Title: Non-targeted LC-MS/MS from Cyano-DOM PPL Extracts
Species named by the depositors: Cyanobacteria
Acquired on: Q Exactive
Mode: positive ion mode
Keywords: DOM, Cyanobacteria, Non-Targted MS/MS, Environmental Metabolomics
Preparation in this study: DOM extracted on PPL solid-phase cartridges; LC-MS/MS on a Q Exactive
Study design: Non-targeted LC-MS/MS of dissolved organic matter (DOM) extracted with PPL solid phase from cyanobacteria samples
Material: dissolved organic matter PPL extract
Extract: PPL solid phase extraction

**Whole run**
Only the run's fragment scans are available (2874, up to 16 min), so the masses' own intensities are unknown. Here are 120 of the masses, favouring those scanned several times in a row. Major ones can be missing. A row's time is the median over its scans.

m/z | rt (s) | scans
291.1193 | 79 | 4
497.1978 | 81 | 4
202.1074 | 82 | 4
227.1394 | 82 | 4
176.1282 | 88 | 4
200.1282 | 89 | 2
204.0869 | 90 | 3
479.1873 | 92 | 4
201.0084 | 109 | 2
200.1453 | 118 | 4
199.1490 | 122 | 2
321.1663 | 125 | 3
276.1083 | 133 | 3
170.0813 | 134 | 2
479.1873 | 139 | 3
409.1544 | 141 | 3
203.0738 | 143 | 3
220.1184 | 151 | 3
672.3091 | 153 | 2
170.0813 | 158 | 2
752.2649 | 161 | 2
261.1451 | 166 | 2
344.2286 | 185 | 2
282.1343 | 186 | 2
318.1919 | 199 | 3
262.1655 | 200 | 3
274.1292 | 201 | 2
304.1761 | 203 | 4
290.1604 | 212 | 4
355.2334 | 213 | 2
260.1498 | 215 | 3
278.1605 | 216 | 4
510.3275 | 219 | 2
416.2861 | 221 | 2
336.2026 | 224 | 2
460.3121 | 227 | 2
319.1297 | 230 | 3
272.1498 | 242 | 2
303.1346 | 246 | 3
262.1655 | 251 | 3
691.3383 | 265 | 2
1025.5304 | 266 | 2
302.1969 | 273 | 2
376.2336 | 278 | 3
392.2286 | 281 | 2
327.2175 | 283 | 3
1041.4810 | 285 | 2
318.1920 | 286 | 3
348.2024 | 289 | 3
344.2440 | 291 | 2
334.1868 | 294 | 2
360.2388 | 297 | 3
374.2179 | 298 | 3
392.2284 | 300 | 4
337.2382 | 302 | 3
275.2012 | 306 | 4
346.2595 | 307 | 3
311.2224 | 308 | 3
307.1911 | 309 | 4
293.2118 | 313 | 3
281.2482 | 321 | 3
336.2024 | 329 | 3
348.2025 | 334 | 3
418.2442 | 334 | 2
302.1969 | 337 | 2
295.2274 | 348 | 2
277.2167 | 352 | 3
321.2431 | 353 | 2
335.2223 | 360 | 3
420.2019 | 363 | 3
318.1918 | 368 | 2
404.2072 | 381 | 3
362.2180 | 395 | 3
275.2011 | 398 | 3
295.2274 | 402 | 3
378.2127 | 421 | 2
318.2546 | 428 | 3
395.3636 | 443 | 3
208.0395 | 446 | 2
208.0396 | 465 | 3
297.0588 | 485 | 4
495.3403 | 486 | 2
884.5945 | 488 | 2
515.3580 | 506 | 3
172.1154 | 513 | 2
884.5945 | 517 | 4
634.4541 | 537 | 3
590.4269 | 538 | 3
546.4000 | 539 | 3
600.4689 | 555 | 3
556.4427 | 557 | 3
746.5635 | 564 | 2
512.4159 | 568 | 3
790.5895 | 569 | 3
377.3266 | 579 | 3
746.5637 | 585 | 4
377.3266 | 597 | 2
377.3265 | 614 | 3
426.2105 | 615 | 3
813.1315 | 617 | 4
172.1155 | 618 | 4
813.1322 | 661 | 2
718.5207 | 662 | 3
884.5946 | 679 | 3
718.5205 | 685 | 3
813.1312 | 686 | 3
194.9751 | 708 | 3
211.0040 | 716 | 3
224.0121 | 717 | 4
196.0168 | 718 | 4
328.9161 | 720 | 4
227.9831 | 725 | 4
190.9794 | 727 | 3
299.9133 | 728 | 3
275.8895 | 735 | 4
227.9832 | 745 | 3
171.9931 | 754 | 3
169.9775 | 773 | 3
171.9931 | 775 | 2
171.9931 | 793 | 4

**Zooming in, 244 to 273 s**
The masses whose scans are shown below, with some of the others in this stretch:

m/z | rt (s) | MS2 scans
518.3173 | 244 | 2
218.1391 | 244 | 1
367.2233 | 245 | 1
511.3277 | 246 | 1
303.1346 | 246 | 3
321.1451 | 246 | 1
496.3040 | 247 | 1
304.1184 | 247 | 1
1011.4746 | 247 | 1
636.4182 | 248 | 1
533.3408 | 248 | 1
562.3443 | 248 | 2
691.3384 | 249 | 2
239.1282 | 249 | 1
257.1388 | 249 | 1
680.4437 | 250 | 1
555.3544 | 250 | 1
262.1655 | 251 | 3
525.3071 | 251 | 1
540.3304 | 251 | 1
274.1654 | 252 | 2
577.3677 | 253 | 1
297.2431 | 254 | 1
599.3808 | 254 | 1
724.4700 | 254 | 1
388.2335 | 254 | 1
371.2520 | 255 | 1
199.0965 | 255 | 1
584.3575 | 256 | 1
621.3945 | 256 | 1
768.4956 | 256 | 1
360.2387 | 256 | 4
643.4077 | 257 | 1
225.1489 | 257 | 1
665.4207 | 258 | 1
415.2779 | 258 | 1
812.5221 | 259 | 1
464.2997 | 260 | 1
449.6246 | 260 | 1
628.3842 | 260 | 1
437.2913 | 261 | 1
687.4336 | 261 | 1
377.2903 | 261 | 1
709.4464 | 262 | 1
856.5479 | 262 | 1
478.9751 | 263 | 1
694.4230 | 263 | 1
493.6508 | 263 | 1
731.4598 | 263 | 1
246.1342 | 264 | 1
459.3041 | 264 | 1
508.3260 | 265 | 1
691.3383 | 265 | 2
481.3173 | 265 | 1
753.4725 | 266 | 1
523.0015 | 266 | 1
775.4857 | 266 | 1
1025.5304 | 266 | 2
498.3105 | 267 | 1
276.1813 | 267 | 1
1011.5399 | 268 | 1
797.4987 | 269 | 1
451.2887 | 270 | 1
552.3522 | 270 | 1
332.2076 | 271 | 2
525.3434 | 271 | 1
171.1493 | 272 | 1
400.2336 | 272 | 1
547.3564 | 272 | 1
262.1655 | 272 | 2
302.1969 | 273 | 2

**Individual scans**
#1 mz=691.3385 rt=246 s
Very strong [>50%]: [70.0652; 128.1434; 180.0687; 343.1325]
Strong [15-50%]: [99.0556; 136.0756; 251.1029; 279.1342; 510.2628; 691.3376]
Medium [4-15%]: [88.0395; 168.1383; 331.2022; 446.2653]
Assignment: Tentatively Microginin 690, CCCCCCCC(N)C(O)C(=O)NC(Cc1ccc(O)cc1)C(=O)N(C)C(CC[S+](C)[O-])C(=O)NC(Cc1ccc(O)cc1)C(=O)O or a related isomer (C34H50N4O9S, [M+H]+). Estimated probability 0.57. Likely class: Peptidomimetics.
Assigned peaks: 70.0652 C4H8N+; 88.0395 C3H6NO2+; 99.0556 C4H7N2O+; 128.1434 C8H18N+; 136.0756 C8H10NO+; 168.1383 C10H18NO+; 180.0687 C6H14NO3S+; 251.1029 C12H15N2O4+; 279.1342 C14H19N2O4+; 331.2022 C19H27N2O3+; 446.2653 C24H36N3O5+; 691.3376 C34H51N4O9S+ (precursor)

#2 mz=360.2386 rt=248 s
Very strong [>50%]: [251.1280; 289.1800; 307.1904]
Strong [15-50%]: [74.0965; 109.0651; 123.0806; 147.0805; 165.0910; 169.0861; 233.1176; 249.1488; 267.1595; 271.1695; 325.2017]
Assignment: Ion formula probably C18H34NO6+. Estimated probability 0.81.
Assigned peaks: 109.0651 C7H9O+; 123.0806 C8H11O+; 147.0805 C10H11O+; 165.0910 C10H13O2+; 169.0861 C9H13O3+ loss of C9H21NO3; 249.1488 C15H21O3+; 267.1595 C15H23O4+; 271.1695 C18H23O2+; 289.1800 C18H25O3+; 307.1904 C18H27O4+ loss of 2 H2O + NH3; 325.2017 C18H29O5+ loss of H2O + NH3

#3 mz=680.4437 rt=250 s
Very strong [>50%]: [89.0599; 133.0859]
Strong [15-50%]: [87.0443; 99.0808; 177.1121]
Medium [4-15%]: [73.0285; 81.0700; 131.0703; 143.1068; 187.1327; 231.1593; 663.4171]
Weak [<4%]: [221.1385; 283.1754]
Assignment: Tentatively OCCOCCOCCOCCOCCOCCOCCCCOCCOCCOCCOCCOCCOCCOCCO or a related isomer (C30H62O15, [M+NH4]+). Estimated probability 0.52. Likely class: Organooxygen compounds.
Assigned peaks: 73.0285 C3H5O2+; 81.0700 C6H9+; 87.0443 C4H7O2+; 89.0599 C4H9O2+; 99.0808 C6H11O+; 131.0703 C6H11O3+; 133.0859 C6H13O3+; 143.1068 C8H15O2+; 177.1121 C8H17O4+; 187.1327 C10H19O3+; 231.1593 C12H23O4+; 663.4171 C30H63O15+ loss of NH3

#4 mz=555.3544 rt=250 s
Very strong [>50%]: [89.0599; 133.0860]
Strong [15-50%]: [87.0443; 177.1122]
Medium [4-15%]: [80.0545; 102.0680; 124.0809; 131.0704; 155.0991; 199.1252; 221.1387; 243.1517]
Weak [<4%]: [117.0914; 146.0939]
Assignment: By mass alone: 133.0860 C6H13O3+, 131.0704 C6H11O3+, 89.0599 C4H9O2+, 87.0443 C4H7O2+. No confident formula. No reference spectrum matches.

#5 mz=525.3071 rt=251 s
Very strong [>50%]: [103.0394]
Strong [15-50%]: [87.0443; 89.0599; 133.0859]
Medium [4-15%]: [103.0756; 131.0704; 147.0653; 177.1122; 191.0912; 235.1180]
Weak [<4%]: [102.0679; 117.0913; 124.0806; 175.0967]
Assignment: Formula candidates: C28H45O9+, score 0.84. If C28H45O9+: assigned ions: 235.1180 C10H19O6+, 191.0912 C8H15O5+, 177.1122 C8H17O4+, 147.0653 C6H11O4+, 133.0859 C6H13O3+, 131.0704 C6H11O3+, 103.0756 C5H11O2+, 103.0394 C4H7O3+, 89.0599 C4H9O2+, 87.0443 C4H7O2+. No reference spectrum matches.

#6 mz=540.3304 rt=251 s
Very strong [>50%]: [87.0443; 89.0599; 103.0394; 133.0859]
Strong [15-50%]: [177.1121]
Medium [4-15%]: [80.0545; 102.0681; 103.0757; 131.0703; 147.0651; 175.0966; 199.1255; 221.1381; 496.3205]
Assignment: Formula candidates: C25H51NO9P+, score 0.77. The first would be C25H50NO9P as [M+H]+. If C25H51NO9P+: assigned ions: 221.1381 C10H21O5+, 177.1121 C8H17O4+, 175.0966 C8H15O4+, 147.0651 C6H11O4+, 133.0859 C6H13O3+, 131.0703 C6H11O3+, 103.0757 C5H11O2+, 103.0394 C4H7O3+, 89.0599 C4H9O2+, 87.0443 C4H7O2+. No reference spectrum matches.

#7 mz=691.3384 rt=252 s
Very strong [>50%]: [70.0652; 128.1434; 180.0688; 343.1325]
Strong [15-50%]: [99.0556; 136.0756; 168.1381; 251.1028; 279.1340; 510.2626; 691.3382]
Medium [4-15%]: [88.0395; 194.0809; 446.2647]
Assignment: Tentatively Microginin 690, CCCCCCCC(N)C(O)C(=O)NC(Cc1ccc(O)cc1)C(=O)N(C)C(CC[S+](C)[O-])C(=O)NC(Cc1ccc(O)cc1)C(=O)O or a related isomer (C34H50N4O9S, [M+H]+). Estimated probability 0.57. Likely class: Peptidomimetics.
Assigned peaks: 70.0652 C4H8N+; 88.0395 C3H6NO2+; 99.0556 C4H7N2O+; 128.1434 C8H18N+; 136.0756 C8H10NO+; 168.1381 C10H18NO+; 180.0688 C6H14NO3S+; 194.0809 C10H12NO3+; 251.1028 C12H15N2O4+; 279.1340 C14H19N2O4+; 691.3382 C34H51N4O9S+ (precursor)

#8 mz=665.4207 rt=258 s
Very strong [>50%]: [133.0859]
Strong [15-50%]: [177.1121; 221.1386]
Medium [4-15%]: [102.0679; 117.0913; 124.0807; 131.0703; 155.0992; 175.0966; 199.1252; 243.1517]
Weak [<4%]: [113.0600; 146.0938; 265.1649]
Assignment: By mass alone: 133.0859 C6H13O3+, 131.0703 C6H11O3+, 117.0913 C6H13O2+. Formula candidates: C37H62O8P+, score 0.13. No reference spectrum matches.

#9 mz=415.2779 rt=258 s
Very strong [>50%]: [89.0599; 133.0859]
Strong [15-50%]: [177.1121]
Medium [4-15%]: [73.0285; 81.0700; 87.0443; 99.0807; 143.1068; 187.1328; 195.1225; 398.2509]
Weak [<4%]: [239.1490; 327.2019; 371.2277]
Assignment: Precursor loses NH3 to 398.2509. By mass alone: 143.1068 C8H15O2+, 133.0859 C6H13O3+, 99.0807 C6H11O+, 89.0599 C4H9O2+, 87.0443 C4H7O2+, 81.0700 C6H9+. No confident formula. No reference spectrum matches.

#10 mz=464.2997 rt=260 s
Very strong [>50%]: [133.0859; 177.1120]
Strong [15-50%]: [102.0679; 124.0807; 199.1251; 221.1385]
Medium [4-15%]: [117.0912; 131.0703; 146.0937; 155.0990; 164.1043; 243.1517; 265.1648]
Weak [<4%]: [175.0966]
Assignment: By mass alone: 133.0859 C6H13O3+, 131.0703 C6H11O3+. No confident formula. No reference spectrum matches.

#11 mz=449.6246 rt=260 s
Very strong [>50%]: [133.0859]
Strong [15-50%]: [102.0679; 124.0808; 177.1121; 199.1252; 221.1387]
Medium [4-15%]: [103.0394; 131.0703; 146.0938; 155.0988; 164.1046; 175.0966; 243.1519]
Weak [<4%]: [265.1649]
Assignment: By mass alone: 133.0859 C6H13O3+, 131.0703 C6H11O3+, 103.0394 C4H7O3+. No confident formula. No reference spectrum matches.

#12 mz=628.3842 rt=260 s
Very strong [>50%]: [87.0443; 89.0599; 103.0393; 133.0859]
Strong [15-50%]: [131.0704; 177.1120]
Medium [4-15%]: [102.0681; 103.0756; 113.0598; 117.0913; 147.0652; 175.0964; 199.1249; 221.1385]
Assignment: By mass alone: 133.0859 C6H13O3+, 131.0704 C6H11O3+, 117.0913 C6H13O2+, 113.0598 C6H9O2+, 103.0756 C5H11O2+, 103.0393 C4H7O3+, 89.0599 C4H9O2+, 87.0443 C4H7O2+. Formula candidates: C36H54NO8+, score 0.24; C29H59NO11P+, score 0.18. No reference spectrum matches.

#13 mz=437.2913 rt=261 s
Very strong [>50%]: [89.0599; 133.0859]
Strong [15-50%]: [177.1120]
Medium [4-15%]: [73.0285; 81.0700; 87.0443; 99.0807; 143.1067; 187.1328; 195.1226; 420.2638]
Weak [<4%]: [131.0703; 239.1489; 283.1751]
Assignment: Formula candidates: C25H41O6+, score 0.85. If C25H41O6+: assigned product ions: 195.1226 C8H19O5+, 187.1328 C10H19O3+, 143.1067 C8H15O2+, 99.0807 C6H11O+, 87.0443 C4H7O2+, 81.0700 C6H9+, 73.0285 C3H5O2+. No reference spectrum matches.

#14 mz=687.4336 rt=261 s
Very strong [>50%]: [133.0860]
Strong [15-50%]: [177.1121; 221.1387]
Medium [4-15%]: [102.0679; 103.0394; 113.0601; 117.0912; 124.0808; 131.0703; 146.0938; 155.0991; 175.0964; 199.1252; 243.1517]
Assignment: By mass alone: 133.0860 C6H13O3+, 131.0703 C6H11O3+, 117.0912 C6H13O2+, 103.0394 C4H7O3+. No confident formula. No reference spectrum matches.

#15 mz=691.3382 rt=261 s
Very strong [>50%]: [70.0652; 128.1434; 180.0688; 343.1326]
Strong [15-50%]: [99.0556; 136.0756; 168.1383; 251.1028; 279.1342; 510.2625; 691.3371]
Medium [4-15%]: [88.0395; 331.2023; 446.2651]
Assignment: Tentatively Microginin 690, CCCCCCCC(N)C(O)C(=O)NC(Cc1ccc(O)cc1)C(=O)N(C)C(CC[S+](C)[O-])C(=O)NC(Cc1ccc(O)cc1)C(=O)O or a related isomer (C34H50N4O9S, [M+H]+). Estimated probability 0.57. Likely class: Peptidomimetics.
Assigned peaks: 70.0652 C4H8N+; 88.0395 C3H6NO2+; 99.0556 C4H7N2O+; 128.1434 C8H18N+; 136.0756 C8H10NO+; 168.1383 C10H18NO+; 180.0688 C6H14NO3S+; 251.1028 C12H15N2O4+; 279.1342 C14H19N2O4+; 331.2023 C19H27N2O3+; 446.2651 C24H36N3O5+; 691.3371 C34H51N4O9S+ (precursor)

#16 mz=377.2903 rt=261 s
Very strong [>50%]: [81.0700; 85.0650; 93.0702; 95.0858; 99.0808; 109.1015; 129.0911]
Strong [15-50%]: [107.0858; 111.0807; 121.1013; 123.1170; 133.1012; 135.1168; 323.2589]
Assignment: C20H41O6+; most likely C20H40O6 as [M+H]+. No structure assigned. Estimated probability 0.82.
Assigned peaks: 81.0700 C6H9+; 85.0650 C5H9O+; 93.0702 C7H9+; 95.0858 C7H11+; 99.0808 C6H11O+; 107.0858 C8H11+; 109.1015 C8H13+; 111.0807 C7H11O+; 121.1013 C9H13+; 123.1170 C9H15+; 129.0911 C7H13O2+; 133.1012 C10H13+; 135.1168 C10H15+; 323.2589 C20H35O3+ loss of 3 H2O

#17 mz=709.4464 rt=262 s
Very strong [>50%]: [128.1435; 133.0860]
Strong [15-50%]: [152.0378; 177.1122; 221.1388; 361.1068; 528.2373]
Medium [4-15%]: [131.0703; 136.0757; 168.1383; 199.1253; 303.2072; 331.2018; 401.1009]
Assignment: By mass alone: 168.1383 C10H18NO+, 136.0757 C8H10NO+, 133.0860 C6H13O3+, 131.0703 C6H11O3+, 128.1435 C8H18N+. No confident formula. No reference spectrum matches.

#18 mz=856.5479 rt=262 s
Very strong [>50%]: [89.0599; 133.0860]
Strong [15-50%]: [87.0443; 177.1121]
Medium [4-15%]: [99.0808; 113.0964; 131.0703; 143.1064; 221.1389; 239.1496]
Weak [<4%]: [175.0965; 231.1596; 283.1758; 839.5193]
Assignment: Ion formula probably C38H82NO19+. Estimated probability 0.66. Likely class: Organooxygen compounds.
Ranked candidates for C38H78O19 [M+NH4]+: 0.08 CCC(CO)(COCCOCCOCCOCCOCCOCCOCCOCCO)COCCOCCOCCOCCOCCOCCOCCOCCO (in silico); 0.04 OCCOCCOCCOCCOCCOCCOCCOCCOCCCCOCCOCCOCCOCCOCCOCCOCCOCCOCCO; 0.88 other
Assigned peaks: 87.0443 C4H7O2+; 89.0599 C4H9O2+; 99.0808 C6H11O+; 113.0964 C7H13O+; 131.0703 C6H11O3+; 133.0860 C6H13O3+; 143.1064 C8H15O2+; 177.1121 C8H17O4+; 221.1389 C10H21O5+; 239.1496 C10H23O6+

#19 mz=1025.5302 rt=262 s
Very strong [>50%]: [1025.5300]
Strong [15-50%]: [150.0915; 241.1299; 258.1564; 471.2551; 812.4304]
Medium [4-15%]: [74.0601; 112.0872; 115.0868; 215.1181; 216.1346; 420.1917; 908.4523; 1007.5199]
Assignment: Precursor loses H2O to 1007.5199. By mass alone: 150.0915 C9H12NO+, 115.0868 C5H11N2O+, 112.0872 C5H10N3+, 74.0601 C3H8NO+. No confident formula. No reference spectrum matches.

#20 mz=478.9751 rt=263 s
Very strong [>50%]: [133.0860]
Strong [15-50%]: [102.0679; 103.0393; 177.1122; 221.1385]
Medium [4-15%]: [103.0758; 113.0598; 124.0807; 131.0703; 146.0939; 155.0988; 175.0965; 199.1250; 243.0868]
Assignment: By mass alone: 133.0860 C6H13O3+, 131.0703 C6H11O3+, 113.0598 C6H9O2+, 103.0758 C5H11O2+, 103.0393 C4H7O3+. No confident formula. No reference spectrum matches.

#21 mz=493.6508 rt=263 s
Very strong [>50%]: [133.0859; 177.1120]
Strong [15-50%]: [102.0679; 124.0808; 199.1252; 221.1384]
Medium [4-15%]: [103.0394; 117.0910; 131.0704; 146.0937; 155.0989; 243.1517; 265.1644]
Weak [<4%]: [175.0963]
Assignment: By mass alone: 133.0859 C6H13O3+, 131.0704 C6H11O3+, 103.0394 C4H7O3+. No confident formula. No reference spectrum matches.

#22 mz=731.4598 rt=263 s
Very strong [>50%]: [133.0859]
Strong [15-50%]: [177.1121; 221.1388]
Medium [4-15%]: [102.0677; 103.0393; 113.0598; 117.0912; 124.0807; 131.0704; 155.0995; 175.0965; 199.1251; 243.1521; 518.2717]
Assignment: By mass alone: 133.0859 C6H13O3+, 131.0704 C6H11O3+, 117.0912 C6H13O2+, 113.0598 C6H9O2+, 103.0393 C4H7O3+. No confident formula. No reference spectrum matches.

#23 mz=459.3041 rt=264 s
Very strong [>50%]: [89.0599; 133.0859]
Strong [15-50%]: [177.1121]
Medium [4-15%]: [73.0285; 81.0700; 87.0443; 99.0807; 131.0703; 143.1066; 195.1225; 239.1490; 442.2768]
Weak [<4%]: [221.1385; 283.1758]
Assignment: By mass alone: 143.1066 C8H15O2+, 133.0859 C6H13O3+, 99.0807 C6H11O+, 89.0599 C4H9O2+, 87.0443 C4H7O2+. No confident formula. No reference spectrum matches.

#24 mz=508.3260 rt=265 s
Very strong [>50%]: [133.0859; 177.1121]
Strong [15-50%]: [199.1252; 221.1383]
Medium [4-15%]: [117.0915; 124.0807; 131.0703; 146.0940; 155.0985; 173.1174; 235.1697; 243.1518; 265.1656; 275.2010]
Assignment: By mass alone: 133.0859 C6H13O3+, 131.0703 C6H11O3+. No confident formula. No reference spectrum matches.

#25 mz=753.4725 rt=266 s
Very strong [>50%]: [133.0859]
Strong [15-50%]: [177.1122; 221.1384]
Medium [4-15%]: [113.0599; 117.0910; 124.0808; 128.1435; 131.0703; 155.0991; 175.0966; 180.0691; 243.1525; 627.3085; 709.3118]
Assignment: By mass alone: 133.0859 C6H13O3+, 131.0703 C6H11O3+, 128.1435 C8H18N+, 117.0910 C6H13O2+, 113.0599 C6H9O2+. No confident formula. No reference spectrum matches.

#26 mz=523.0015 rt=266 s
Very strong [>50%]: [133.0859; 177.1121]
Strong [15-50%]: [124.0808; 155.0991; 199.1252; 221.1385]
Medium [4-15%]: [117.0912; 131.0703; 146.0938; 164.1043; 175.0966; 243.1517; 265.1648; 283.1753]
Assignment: By mass alone: 133.0859 C6H13O3+, 131.0703 C6H11O3+. No confident formula. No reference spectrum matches.

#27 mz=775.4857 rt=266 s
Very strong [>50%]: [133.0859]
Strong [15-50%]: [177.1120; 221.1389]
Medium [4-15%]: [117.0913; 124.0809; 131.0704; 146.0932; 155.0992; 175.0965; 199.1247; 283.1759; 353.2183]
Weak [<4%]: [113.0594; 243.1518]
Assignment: By mass alone: 133.0859 C6H13O3+, 131.0704 C6H11O3+, 117.0913 C6H13O2+. No confident formula. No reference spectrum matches.

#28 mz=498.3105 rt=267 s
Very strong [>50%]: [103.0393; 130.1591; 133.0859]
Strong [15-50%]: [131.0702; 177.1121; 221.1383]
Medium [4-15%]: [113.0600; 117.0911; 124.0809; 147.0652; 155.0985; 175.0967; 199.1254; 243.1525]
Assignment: By mass alone: 133.0859 C6H13O3+, 131.0702 C6H11O3+, 130.1591 C8H20N+, 117.0911 C6H13O2+, 113.0600 C6H9O2+, 103.0393 C4H7O3+. Formula candidates: C23H50NO6P2+, score 0.10. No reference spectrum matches.

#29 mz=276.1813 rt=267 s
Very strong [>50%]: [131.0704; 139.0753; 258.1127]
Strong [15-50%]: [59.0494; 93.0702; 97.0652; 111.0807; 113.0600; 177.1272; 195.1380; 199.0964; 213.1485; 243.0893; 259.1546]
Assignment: C13H26NO5+; most likely C13H22O5 as [M+NH4]+. No structure assigned. Estimated probability 0.92.
Assigned peaks: 59.0494 C3H7O+; 93.0702 C7H9+; 97.0652 C6H9O+ loss of C7H17NO4; 111.0807 C7H11O+ loss of C6H15NO4; 113.0600 C6H9O2+ loss of C7H17NO3; 131.0704 C6H11O3+ loss of C7H15NO2; 139.0753 C8H11O2+; 177.1272 C12H17O+; 195.1380 C12H19O2+; 199.0964 C10H15O4+; 213.1485 C12H21O3+ loss of CH5NO2; 259.1546 C13H23O5+ loss of NH3

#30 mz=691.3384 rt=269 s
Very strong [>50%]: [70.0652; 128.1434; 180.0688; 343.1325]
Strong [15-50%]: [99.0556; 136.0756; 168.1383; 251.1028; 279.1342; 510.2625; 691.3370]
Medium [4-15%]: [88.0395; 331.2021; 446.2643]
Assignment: Tentatively Microginin 690, CCCCCCCC(N)C(O)C(=O)NC(Cc1ccc(O)cc1)C(=O)N(C)C(CC[S+](C)[O-])C(=O)NC(Cc1ccc(O)cc1)C(=O)O or a related isomer (C34H50N4O9S, [M+H]+). Estimated probability 0.57. Likely class: Peptidomimetics.
Assigned peaks: 70.0652 C4H8N+; 88.0395 C3H6NO2+; 99.0556 C4H7N2O+; 128.1434 C8H18N+; 136.0756 C8H10NO+; 168.1383 C10H18NO+; 180.0688 C6H14NO3S+; 251.1028 C12H15N2O4+; 279.1342 C14H19N2O4+; 331.2021 C19H27N2O3+; 691.3370 C34H51N4O9S+ (precursor)

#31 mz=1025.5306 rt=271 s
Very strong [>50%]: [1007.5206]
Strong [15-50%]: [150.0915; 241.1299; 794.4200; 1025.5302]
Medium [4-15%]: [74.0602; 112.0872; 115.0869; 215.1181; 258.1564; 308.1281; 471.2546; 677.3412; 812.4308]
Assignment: Precursor loses H2O to 1007.5206. By mass alone: 150.0915 C9H12NO+, 115.0869 C5H11N2O+, 112.0872 C5H10N3+, 74.0602 C3H8NO+. No confident formula. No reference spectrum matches.

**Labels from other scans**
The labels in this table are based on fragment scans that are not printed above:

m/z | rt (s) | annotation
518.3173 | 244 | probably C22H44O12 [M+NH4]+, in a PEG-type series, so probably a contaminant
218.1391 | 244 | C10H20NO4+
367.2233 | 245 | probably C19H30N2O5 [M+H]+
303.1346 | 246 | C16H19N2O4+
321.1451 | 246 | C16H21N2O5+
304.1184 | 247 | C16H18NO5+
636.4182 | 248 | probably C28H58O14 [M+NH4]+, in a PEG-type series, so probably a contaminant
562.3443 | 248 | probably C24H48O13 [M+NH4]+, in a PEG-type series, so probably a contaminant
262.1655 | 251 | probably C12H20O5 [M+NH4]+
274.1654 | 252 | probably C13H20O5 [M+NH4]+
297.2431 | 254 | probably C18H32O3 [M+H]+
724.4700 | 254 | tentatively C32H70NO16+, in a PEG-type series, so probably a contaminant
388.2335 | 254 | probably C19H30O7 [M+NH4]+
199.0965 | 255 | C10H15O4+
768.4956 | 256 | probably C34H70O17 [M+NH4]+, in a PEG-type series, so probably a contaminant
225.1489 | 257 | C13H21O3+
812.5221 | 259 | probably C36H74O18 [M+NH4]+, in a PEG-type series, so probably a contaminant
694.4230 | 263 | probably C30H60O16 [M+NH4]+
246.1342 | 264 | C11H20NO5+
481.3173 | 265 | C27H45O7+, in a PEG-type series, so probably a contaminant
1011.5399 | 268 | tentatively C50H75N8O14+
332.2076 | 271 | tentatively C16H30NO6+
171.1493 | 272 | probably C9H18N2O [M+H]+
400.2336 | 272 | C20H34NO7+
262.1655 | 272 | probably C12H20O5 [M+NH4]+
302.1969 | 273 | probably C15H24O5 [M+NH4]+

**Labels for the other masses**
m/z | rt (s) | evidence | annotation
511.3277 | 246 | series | probably an ethoxylated polymer, in a series 44.026 Da apart in neutral mass
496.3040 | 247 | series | probably an ethoxylated polymer, in a series 44.026 Da apart in neutral mass
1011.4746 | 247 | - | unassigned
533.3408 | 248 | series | probably an ethoxylated polymer, in a series 44.026 Da apart in neutral mass
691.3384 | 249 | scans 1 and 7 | tentatively Microginin 690 or an isomer, C34H50N4O9S [M+H]+
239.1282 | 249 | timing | probably [M+H-H2O]+ of the molecule that gives 274.1654 (C13H20O5)
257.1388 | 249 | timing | probably [M+H]+ of the molecule that gives 274.1654 (C13H20O5)
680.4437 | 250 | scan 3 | tentatively OCCOCCOCCOCCOCCOCCOCCCCOCCOCCOCCOCCOCCOCCOCCO or an isomer, C30H62O15 [M+NH4]+, usually a lab contaminant
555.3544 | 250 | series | probably an ethoxylated polymer, in a series 44.026 Da apart in neutral mass
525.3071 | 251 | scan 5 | unassigned
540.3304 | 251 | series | probably an ethoxylated polymer, in a series 44.026 Da apart in neutral mass
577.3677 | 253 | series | probably an ethoxylated polymer, in a series 44.026 Da apart in neutral mass
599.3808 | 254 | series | probably an ethoxylated polymer, in a series 44.026 Da apart in neutral mass
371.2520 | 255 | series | probably an ethoxylated polymer, in a series 44.026 Da apart in neutral mass
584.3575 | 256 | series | probably an ethoxylated polymer, in a series 44.026 Da apart in neutral mass
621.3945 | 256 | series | probably an ethoxylated polymer, in a series 44.026 Da apart in neutral mass
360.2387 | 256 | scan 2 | tentatively C18H34NO6+
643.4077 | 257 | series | probably an ethoxylated polymer, in a series 44.026 Da apart in neutral mass
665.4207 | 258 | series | probably an ethoxylated polymer, in a series 44.026 Da apart in neutral mass
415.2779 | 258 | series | probably an ethoxylated polymer, in a series 44.026 Da apart in neutral mass
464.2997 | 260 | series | probably an ethoxylated polymer, in a series 44.026 Da apart in neutral mass
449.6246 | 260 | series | probably an ethoxylated polymer, in a series 44.026 Da apart in neutral mass
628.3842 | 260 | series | probably an ethoxylated polymer, in a series 44.026 Da apart in neutral mass
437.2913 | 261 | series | probably an ethoxylated polymer, in a series 44.026 Da apart in neutral mass
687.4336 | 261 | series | probably an ethoxylated polymer, in a series 44.026 Da apart in neutral mass
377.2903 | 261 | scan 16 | probably C20H40O6 [M+H]+
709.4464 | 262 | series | probably an ethoxylated polymer, in a series 44.026 Da apart in neutral mass
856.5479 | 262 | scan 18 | tentatively C38H82NO19+, in a PEG-type series, so probably a contaminant
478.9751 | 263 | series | probably an ethoxylated polymer, in a series 44.026 Da apart in neutral mass
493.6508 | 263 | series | probably an ethoxylated polymer, in a series 44.026 Da apart in neutral mass
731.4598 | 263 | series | probably an ethoxylated polymer, in a series 44.026 Da apart in neutral mass
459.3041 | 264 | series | probably an ethoxylated polymer, in a series 44.026 Da apart in neutral mass
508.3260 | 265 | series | probably an ethoxylated polymer, in a series 44.026 Da apart in neutral mass
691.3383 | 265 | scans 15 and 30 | tentatively Microginin 690 or an isomer, C34H50N4O9S [M+H]+
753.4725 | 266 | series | probably an ethoxylated polymer, in a series 44.026 Da apart in neutral mass
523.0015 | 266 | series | probably an ethoxylated polymer, in a series 44.026 Da apart in neutral mass
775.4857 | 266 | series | probably an ethoxylated polymer, in a series 44.026 Da apart in neutral mass
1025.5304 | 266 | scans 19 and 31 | unassigned
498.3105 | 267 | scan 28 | unassigned
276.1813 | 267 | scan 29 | probably C13H22O5 [M+NH4]+
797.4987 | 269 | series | probably an ethoxylated polymer, in a series 44.026 Da apart in neutral mass
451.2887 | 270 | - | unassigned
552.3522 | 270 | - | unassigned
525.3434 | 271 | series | probably an ethoxylated polymer, in a series 44.026 Da apart in neutral mass
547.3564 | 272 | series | probably an ethoxylated polymer, in a series 44.026 Da apart in neutral mass

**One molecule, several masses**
- At 252 s, 3 masses probably come from one molecule, C13H20O5: 274.1654 [M+NH4]+, 257.1388 [M+H]+ and 239.1282 [M+H-H2O]+.